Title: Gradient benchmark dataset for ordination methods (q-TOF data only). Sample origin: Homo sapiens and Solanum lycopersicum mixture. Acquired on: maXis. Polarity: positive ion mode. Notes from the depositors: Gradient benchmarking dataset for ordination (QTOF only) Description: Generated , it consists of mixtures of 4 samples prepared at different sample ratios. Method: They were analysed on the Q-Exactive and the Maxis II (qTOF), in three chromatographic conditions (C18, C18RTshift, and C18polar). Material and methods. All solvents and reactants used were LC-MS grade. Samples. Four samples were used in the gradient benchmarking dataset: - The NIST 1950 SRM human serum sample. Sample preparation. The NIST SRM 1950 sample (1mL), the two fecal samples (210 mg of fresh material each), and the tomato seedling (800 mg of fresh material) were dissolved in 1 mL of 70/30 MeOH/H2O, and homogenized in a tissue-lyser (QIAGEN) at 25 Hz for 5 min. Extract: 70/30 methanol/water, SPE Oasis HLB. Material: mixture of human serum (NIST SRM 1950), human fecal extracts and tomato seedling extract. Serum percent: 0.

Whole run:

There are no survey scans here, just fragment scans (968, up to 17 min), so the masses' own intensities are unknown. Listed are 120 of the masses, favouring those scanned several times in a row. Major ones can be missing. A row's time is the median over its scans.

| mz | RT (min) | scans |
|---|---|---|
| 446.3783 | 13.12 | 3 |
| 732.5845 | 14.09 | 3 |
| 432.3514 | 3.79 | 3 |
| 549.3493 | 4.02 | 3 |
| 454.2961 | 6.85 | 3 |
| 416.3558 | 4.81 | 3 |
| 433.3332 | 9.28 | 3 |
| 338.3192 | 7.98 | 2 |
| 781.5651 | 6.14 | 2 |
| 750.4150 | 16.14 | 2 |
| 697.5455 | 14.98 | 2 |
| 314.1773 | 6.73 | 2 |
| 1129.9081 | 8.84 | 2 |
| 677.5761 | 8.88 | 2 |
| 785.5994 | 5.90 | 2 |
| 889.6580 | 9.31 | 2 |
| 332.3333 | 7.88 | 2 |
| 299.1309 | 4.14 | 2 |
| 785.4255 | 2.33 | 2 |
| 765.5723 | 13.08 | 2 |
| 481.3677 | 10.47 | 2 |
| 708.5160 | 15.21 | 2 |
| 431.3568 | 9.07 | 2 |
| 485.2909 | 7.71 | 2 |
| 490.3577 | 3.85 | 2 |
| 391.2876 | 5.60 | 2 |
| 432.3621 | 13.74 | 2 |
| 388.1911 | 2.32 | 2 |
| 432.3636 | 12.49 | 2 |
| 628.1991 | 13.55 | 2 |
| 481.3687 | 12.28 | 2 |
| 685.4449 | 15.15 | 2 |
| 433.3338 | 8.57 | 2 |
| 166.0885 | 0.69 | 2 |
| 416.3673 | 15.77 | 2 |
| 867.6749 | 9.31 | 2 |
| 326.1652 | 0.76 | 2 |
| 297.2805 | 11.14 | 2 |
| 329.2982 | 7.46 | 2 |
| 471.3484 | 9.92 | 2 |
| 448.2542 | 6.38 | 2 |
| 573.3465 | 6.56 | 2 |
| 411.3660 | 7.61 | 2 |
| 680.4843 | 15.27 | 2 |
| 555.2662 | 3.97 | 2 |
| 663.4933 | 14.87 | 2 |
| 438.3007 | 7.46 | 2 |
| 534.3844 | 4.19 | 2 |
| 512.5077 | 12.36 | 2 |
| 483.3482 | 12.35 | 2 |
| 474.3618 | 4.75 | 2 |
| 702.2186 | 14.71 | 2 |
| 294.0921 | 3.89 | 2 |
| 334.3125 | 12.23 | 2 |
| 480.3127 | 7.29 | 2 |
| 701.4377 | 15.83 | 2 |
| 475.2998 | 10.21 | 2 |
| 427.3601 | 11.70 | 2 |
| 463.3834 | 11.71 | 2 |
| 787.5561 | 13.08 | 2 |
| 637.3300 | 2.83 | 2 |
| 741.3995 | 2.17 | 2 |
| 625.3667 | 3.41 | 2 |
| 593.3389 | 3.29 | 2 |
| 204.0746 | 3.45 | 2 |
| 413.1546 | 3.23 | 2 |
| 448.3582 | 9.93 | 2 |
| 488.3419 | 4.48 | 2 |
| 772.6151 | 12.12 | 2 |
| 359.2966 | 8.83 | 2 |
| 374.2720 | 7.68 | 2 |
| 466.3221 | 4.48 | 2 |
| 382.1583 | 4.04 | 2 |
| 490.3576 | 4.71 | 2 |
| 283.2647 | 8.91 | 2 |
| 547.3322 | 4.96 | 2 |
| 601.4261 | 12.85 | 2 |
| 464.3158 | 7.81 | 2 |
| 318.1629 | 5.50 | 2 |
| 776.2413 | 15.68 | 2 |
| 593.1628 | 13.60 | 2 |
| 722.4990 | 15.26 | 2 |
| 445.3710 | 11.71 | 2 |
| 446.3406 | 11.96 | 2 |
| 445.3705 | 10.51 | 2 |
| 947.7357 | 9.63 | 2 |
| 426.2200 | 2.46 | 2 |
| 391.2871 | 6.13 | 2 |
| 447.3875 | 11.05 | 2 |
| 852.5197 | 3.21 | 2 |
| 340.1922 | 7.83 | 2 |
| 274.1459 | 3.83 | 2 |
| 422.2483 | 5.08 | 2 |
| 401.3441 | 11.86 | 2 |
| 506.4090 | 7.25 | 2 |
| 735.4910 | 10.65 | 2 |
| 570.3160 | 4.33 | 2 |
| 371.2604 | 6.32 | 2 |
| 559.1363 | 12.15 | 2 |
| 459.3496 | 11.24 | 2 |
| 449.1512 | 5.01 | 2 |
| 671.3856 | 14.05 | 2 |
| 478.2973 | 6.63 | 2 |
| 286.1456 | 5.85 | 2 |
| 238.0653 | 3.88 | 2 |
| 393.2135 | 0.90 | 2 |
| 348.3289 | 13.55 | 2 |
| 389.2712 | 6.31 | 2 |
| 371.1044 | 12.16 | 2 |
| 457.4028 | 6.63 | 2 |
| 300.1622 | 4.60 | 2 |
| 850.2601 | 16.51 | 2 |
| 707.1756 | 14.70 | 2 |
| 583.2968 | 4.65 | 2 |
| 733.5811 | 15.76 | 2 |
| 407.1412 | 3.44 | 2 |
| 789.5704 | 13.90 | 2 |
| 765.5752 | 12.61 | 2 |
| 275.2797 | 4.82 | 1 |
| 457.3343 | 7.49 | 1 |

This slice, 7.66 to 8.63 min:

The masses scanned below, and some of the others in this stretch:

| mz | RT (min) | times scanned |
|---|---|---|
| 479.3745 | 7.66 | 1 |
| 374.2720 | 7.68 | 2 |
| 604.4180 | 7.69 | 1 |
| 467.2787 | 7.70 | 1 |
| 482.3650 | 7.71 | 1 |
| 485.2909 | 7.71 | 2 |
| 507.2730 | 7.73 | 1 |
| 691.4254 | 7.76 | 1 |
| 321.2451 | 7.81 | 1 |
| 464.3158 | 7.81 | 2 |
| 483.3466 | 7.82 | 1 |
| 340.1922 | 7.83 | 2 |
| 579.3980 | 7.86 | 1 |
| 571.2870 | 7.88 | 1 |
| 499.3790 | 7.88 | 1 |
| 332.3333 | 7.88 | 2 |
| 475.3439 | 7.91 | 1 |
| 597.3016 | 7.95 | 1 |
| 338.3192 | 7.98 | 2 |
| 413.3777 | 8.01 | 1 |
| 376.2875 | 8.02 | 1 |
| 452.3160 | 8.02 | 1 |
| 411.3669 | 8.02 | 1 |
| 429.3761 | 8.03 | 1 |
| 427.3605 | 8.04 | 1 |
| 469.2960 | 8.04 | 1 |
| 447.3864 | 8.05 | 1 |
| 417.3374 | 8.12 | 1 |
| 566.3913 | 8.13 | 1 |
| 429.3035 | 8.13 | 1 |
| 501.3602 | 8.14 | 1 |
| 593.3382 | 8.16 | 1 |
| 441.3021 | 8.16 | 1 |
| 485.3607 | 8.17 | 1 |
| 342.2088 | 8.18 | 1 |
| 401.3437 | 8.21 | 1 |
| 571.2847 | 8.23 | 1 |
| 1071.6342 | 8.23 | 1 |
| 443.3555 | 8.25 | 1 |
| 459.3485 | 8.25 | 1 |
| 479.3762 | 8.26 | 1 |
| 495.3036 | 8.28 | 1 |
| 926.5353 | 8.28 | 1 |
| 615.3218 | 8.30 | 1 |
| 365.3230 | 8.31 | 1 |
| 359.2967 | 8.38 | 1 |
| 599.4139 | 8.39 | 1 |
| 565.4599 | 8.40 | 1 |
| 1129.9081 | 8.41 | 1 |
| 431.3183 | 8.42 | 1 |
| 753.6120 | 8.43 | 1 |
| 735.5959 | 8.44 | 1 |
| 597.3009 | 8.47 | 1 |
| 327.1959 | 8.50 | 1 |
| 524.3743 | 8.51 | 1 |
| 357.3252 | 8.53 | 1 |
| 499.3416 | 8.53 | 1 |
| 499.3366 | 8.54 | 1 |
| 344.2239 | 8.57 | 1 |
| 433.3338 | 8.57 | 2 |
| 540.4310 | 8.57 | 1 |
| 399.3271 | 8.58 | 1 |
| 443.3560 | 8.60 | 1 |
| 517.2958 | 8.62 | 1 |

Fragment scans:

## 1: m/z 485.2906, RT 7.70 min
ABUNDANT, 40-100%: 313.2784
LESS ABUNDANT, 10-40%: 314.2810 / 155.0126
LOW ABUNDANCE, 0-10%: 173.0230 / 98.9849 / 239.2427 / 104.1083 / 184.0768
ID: Best ion formula, uncertain: C22H46O9P+. Another ion of the same compound would help confirm this.

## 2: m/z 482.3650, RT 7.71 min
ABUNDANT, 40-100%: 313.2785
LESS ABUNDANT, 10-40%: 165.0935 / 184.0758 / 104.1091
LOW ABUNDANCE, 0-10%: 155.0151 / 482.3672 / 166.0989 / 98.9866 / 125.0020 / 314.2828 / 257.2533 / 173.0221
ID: Best ion formula, uncertain: C24H53NO6P+. This scan alone may not settle the call.

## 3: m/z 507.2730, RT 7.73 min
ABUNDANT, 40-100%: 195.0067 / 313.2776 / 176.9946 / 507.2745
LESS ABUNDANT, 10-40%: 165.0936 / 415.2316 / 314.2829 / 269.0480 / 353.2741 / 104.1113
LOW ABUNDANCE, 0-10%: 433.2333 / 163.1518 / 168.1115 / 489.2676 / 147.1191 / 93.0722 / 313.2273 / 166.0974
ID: Best ion formula, uncertain: C22H45NaO9P+.

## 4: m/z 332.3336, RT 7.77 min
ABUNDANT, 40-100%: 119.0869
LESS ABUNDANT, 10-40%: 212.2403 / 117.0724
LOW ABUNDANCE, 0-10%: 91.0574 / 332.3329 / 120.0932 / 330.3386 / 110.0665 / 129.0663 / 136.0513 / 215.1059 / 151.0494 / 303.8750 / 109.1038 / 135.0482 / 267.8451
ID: The ion is C23H42N+. This scan alone may not settle the call.

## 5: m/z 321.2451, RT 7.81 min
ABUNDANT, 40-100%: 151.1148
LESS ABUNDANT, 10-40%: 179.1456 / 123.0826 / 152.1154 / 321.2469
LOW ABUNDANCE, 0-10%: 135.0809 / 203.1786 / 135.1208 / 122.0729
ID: Best ion formula, uncertain: C20H33O3+. The call may need more than this one scan. Some main peaks are unassigned, so the spectrum may be mixed.

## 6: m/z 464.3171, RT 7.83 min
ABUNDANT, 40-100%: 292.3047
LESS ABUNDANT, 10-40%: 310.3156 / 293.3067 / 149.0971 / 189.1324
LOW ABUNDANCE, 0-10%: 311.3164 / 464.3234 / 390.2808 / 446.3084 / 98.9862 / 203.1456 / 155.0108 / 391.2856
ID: The ion is C23H47NO6P+. This scan alone may not settle the call.

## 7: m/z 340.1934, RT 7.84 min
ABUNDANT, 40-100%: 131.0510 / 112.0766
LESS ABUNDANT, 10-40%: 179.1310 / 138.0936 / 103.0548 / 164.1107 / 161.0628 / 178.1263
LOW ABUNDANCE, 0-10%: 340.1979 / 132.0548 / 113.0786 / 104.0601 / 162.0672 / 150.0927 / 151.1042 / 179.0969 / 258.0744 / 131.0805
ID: The ion is C21H26NO3+. This scan alone may not settle the call. Some main peaks are unassigned, so the spectrum may be mixed.

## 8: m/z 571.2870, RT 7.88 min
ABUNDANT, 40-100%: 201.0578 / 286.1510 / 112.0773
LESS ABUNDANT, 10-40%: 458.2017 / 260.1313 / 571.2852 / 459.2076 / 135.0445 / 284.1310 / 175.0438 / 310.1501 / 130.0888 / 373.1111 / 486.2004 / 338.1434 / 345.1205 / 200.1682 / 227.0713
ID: The ion is C34H39N2O6+. This scan alone may not settle the call. Confidence 0.91.
Fragment ions: 571.2852: C34H39N2O6+ precursor | 486.2004: C30H30O6+• | 459.2076: C31H27N2O2+ | 345.1205: C18H19NO6+• | 286.1510: C13H22N2O5+• | 284.1310: C20H16N2+• | 260.1313: C18H16N2+• | 135.0445: C8H7O2+

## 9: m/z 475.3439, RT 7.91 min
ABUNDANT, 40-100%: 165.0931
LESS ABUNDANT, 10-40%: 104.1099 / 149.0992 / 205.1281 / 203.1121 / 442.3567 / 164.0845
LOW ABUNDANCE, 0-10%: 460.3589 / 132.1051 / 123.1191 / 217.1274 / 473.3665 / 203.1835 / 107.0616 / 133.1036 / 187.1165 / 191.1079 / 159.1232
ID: The ion is C29H47O5+. This scan alone may not settle the call. Some main peaks are unassigned, so the spectrum may be mixed.

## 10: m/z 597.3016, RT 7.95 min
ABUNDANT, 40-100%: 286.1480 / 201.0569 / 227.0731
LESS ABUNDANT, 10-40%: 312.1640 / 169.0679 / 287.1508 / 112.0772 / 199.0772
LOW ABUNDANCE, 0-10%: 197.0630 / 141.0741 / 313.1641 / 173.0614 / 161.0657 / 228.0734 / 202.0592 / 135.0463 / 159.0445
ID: The ion is C36H41N2O6+. This scan alone may not settle the call.

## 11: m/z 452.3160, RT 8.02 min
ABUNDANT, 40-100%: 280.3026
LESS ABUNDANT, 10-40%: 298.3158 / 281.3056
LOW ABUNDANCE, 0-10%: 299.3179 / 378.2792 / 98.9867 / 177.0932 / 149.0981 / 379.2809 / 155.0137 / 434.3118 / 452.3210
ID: The ion is C22H47NO6P+. This scan alone may not settle the call.

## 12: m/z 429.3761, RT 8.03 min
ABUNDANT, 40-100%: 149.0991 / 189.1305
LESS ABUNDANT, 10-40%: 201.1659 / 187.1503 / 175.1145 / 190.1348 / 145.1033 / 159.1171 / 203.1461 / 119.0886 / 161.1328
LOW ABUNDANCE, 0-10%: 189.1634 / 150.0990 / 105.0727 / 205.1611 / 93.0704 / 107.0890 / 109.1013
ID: The ion is C29H49O2+. This scan alone may not settle the call. Some main peaks are unassigned, so the spectrum may be mixed.

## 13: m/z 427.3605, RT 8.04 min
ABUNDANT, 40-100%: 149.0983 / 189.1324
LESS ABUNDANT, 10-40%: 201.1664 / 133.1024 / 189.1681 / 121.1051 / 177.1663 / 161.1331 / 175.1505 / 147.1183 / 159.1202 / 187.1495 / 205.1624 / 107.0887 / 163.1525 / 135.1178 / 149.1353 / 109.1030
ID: No annotation.

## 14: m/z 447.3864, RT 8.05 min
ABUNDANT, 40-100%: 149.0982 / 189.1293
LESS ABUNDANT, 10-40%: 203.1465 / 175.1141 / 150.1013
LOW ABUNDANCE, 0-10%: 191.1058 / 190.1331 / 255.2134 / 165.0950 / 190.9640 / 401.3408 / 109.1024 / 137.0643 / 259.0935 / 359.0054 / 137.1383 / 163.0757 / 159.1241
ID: Best ion formula, uncertain: C29H51O3+. Another ion of the same compound would help confirm this. Some main peaks are unassigned, so the spectrum may be mixed.

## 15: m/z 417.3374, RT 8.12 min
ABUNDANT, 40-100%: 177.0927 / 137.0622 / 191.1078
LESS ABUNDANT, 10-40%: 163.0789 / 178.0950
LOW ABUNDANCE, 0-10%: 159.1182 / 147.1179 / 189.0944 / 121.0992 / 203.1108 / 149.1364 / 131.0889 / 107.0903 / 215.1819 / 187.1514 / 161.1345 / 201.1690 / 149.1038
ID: Best ion formula, uncertain: C27H45O3+. This scan alone may not settle the call.

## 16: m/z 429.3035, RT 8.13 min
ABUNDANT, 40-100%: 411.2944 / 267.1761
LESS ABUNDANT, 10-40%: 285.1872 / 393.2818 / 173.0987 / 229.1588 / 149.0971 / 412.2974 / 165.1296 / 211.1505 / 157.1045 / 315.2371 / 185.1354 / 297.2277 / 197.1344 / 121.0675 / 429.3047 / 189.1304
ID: The ion is C27H41O4+. This scan alone may not settle the call.

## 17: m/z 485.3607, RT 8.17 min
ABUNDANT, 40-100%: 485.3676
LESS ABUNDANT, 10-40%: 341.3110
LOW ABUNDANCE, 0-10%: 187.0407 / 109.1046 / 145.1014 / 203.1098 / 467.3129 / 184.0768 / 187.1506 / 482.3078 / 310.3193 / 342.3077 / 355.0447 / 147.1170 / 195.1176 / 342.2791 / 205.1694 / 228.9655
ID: Fragments with one fitting formula: 147.1170 C11H15+, 145.1014 C11H13+.

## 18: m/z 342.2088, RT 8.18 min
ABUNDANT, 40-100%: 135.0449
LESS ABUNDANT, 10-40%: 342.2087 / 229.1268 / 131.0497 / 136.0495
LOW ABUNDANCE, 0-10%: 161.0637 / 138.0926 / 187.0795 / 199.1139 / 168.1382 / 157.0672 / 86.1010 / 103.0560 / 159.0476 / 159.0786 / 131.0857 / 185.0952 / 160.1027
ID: The ion is C21H28NO3+.

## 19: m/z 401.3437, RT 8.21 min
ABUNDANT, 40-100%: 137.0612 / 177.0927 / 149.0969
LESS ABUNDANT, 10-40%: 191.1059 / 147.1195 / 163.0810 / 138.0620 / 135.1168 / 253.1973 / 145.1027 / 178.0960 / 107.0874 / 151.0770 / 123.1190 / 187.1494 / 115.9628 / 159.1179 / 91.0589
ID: Best ion formula, uncertain: C27H45O2+.

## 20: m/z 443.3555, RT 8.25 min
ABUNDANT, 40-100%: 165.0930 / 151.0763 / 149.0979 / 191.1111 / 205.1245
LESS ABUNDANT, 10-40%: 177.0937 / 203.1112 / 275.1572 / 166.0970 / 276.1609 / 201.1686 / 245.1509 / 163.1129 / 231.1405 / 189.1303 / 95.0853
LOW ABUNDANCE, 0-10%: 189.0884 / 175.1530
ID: The ion is C29H47O3+. This scan alone may not settle the call. Some main peaks are unassigned, so the spectrum may be mixed.

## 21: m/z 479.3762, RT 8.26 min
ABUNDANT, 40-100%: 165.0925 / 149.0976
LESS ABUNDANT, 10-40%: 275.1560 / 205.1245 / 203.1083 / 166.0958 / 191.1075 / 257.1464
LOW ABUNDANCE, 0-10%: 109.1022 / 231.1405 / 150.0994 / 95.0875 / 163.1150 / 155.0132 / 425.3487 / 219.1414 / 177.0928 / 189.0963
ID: Best ion formula, uncertain: C29H51O5+. The call may need more than this one scan. Some main peaks are unassigned, so the spectrum may be mixed.

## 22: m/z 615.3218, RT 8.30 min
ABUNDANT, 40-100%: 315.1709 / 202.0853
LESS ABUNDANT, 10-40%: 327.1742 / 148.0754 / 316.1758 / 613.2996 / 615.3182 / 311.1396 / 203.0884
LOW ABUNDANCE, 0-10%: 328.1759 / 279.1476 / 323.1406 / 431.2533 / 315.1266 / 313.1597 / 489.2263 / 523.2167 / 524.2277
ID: C33H44N4NaO6+; most likely C33H44N4O6 as [M+Na]+. No structure assigned. Confidence 0.90.
Fragment ions: 615.3182: C33H44N4NaO6+ precursor | 327.1742: C24H23O+ | 323.1406: C22H20NaO+ | 315.1266: C10H20N4NaO6+ | 279.1476: C18H19N2O+ | 202.0853: C12H12NO2+ | 148.0754: C9H10NO+
Ranked candidates for C33H44N4O6 [M+Na]+: C=CC1=C(C)C(Cc2[nH]c(CC3=C(CCC(=O)O)C(C)C(=CC4NC(=O)C(C)C4CC)N3)c(CCC(=O)O)c2C)NC1=O: 0.14 | none of these: 0.86

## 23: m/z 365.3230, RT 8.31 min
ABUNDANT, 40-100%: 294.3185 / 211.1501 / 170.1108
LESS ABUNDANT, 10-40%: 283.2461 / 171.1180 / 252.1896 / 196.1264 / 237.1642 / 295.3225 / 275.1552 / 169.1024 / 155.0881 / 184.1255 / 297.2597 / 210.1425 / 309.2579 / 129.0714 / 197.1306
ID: Mass differences fit C4H8 to 309.2579.

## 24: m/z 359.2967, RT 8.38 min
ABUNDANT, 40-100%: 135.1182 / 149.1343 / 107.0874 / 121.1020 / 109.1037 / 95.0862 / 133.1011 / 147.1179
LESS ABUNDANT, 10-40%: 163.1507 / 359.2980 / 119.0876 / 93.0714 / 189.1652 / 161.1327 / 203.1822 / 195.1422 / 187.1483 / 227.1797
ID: The ion is C24H39O2+. This scan alone may not settle the call.

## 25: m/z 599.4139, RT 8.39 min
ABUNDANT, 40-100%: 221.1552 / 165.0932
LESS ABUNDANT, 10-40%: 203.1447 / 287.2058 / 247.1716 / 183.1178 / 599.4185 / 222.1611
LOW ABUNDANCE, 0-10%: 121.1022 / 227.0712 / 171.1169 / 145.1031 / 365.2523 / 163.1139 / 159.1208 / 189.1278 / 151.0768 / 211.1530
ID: Best ion formula, uncertain: C40H55O4+. The call may need more than this one scan.

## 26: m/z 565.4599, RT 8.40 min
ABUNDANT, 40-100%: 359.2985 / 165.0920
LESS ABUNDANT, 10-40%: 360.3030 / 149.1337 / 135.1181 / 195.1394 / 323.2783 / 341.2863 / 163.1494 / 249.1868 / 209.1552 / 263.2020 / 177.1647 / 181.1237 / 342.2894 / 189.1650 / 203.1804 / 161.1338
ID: Unknown.

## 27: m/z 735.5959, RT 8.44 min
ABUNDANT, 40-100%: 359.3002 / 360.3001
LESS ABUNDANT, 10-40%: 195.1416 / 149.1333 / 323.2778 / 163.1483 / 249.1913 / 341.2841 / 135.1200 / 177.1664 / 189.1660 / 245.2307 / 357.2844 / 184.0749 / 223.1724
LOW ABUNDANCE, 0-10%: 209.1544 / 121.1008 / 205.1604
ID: Fragments with one fitting formula: 163.1483 C12H19+, 121.1008 C9H13+.

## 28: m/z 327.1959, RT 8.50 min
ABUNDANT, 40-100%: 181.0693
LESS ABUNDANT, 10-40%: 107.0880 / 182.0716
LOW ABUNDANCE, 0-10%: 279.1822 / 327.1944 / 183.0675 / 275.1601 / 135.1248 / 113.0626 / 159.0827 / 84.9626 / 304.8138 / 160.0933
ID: The ion is C19H28NaO3+. Another ion of the same compound would help confirm this. Some main peaks are unassigned, so the spectrum may be mixed.

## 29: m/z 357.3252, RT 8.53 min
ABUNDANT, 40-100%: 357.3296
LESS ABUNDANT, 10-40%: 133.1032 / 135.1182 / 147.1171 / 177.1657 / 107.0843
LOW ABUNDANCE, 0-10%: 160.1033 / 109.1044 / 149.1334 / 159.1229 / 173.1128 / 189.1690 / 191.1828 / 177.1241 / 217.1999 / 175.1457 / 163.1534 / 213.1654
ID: Fragments with one fitting formula: 147.1171 C11H15+.

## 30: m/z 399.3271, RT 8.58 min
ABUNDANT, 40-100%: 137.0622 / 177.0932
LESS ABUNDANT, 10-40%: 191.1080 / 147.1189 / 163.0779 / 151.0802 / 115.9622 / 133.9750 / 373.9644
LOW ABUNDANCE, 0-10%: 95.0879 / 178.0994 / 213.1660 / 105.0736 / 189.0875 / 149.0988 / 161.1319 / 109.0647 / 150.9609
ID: Best ion formula, uncertain: C27H43O2+. This scan alone may not settle the call. Some main peaks are unassigned, so the spectrum may be mixed.

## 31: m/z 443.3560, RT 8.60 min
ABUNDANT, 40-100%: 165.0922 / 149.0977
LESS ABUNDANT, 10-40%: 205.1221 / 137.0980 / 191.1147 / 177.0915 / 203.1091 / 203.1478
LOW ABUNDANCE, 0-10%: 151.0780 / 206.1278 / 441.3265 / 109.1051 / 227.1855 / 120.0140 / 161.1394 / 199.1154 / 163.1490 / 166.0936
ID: Best ion formula, uncertain: C29H47O3+.

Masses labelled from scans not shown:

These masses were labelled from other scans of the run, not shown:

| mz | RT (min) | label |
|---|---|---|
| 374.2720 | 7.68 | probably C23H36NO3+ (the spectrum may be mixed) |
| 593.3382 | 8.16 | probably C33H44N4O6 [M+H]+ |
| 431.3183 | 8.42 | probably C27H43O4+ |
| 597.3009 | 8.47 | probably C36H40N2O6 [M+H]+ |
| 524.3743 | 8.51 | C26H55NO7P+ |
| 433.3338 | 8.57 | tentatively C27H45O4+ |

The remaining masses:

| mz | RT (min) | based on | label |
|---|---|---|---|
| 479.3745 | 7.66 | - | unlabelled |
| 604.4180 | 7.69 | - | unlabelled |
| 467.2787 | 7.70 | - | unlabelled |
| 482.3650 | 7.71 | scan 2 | tentatively C24H53NO6P+ |
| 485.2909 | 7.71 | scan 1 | tentatively C22H46O9P+ |
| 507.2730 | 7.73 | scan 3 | tentatively C22H45NaO9P+ |
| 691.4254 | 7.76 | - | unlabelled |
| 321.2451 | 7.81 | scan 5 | tentatively C20H33O3+ (the spectrum may be mixed) |
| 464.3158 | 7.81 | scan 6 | probably C23H47NO6P+ |
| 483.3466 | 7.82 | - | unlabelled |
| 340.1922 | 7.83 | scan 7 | probably C21H26NO3+ (the spectrum may be mixed) |
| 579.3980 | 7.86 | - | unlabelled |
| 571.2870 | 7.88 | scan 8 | probably C34H39N2O6+ |
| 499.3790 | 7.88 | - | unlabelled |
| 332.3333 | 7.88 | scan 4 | probably C23H42N+ |
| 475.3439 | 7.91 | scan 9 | probably C29H47O5+ (the spectrum may be mixed) |
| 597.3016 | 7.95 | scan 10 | probably C36H41N2O6+ |
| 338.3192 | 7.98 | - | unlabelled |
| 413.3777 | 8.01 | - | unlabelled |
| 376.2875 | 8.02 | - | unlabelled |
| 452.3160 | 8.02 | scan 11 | probably C22H47NO6P+ |
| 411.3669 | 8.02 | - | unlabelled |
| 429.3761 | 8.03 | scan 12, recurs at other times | probably C29H49O2+ (the spectrum may be mixed) (perhaps background, or a peak's tail) |
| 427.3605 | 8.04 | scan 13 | unlabelled |
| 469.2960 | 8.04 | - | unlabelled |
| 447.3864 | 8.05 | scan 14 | tentatively C29H51O3+ (the spectrum may be mixed) |
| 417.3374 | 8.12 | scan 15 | tentatively C27H45O3+ |
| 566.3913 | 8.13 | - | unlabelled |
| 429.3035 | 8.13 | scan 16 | probably C27H41O4+ |
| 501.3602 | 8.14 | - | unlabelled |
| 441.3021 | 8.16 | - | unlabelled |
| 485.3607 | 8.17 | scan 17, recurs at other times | unlabelled (perhaps background, or a peak's tail) |
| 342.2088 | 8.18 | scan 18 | probably C21H28NO3+ |
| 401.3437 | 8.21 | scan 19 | tentatively C27H45O2+ |
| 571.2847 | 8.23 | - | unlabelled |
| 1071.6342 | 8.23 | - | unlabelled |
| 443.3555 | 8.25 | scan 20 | probably C29H47O3+ (the spectrum may be mixed) |
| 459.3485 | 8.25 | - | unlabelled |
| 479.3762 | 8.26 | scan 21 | tentatively C29H51O5+ (the spectrum may be mixed) |
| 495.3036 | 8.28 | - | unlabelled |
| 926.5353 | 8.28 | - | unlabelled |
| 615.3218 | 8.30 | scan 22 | probably C33H44N4O6 [M+Na]+ |
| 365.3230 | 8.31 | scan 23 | unlabelled |
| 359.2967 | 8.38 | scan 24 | probably C24H39O2+ |
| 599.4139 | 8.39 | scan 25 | tentatively C40H55O4+ |
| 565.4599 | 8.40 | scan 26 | unlabelled |
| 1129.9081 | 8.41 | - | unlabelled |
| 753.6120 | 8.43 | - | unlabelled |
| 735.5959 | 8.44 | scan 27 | unlabelled |
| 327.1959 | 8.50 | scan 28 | probably C19H28NaO3+ (the spectrum may be mixed) |
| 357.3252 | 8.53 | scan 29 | unlabelled |
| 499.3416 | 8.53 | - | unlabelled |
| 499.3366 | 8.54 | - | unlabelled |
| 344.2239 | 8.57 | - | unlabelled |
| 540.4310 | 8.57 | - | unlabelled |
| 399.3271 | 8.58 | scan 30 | tentatively C27H43O2+ (the spectrum may be mixed) |
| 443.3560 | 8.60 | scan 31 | tentatively C29H47O3+ |
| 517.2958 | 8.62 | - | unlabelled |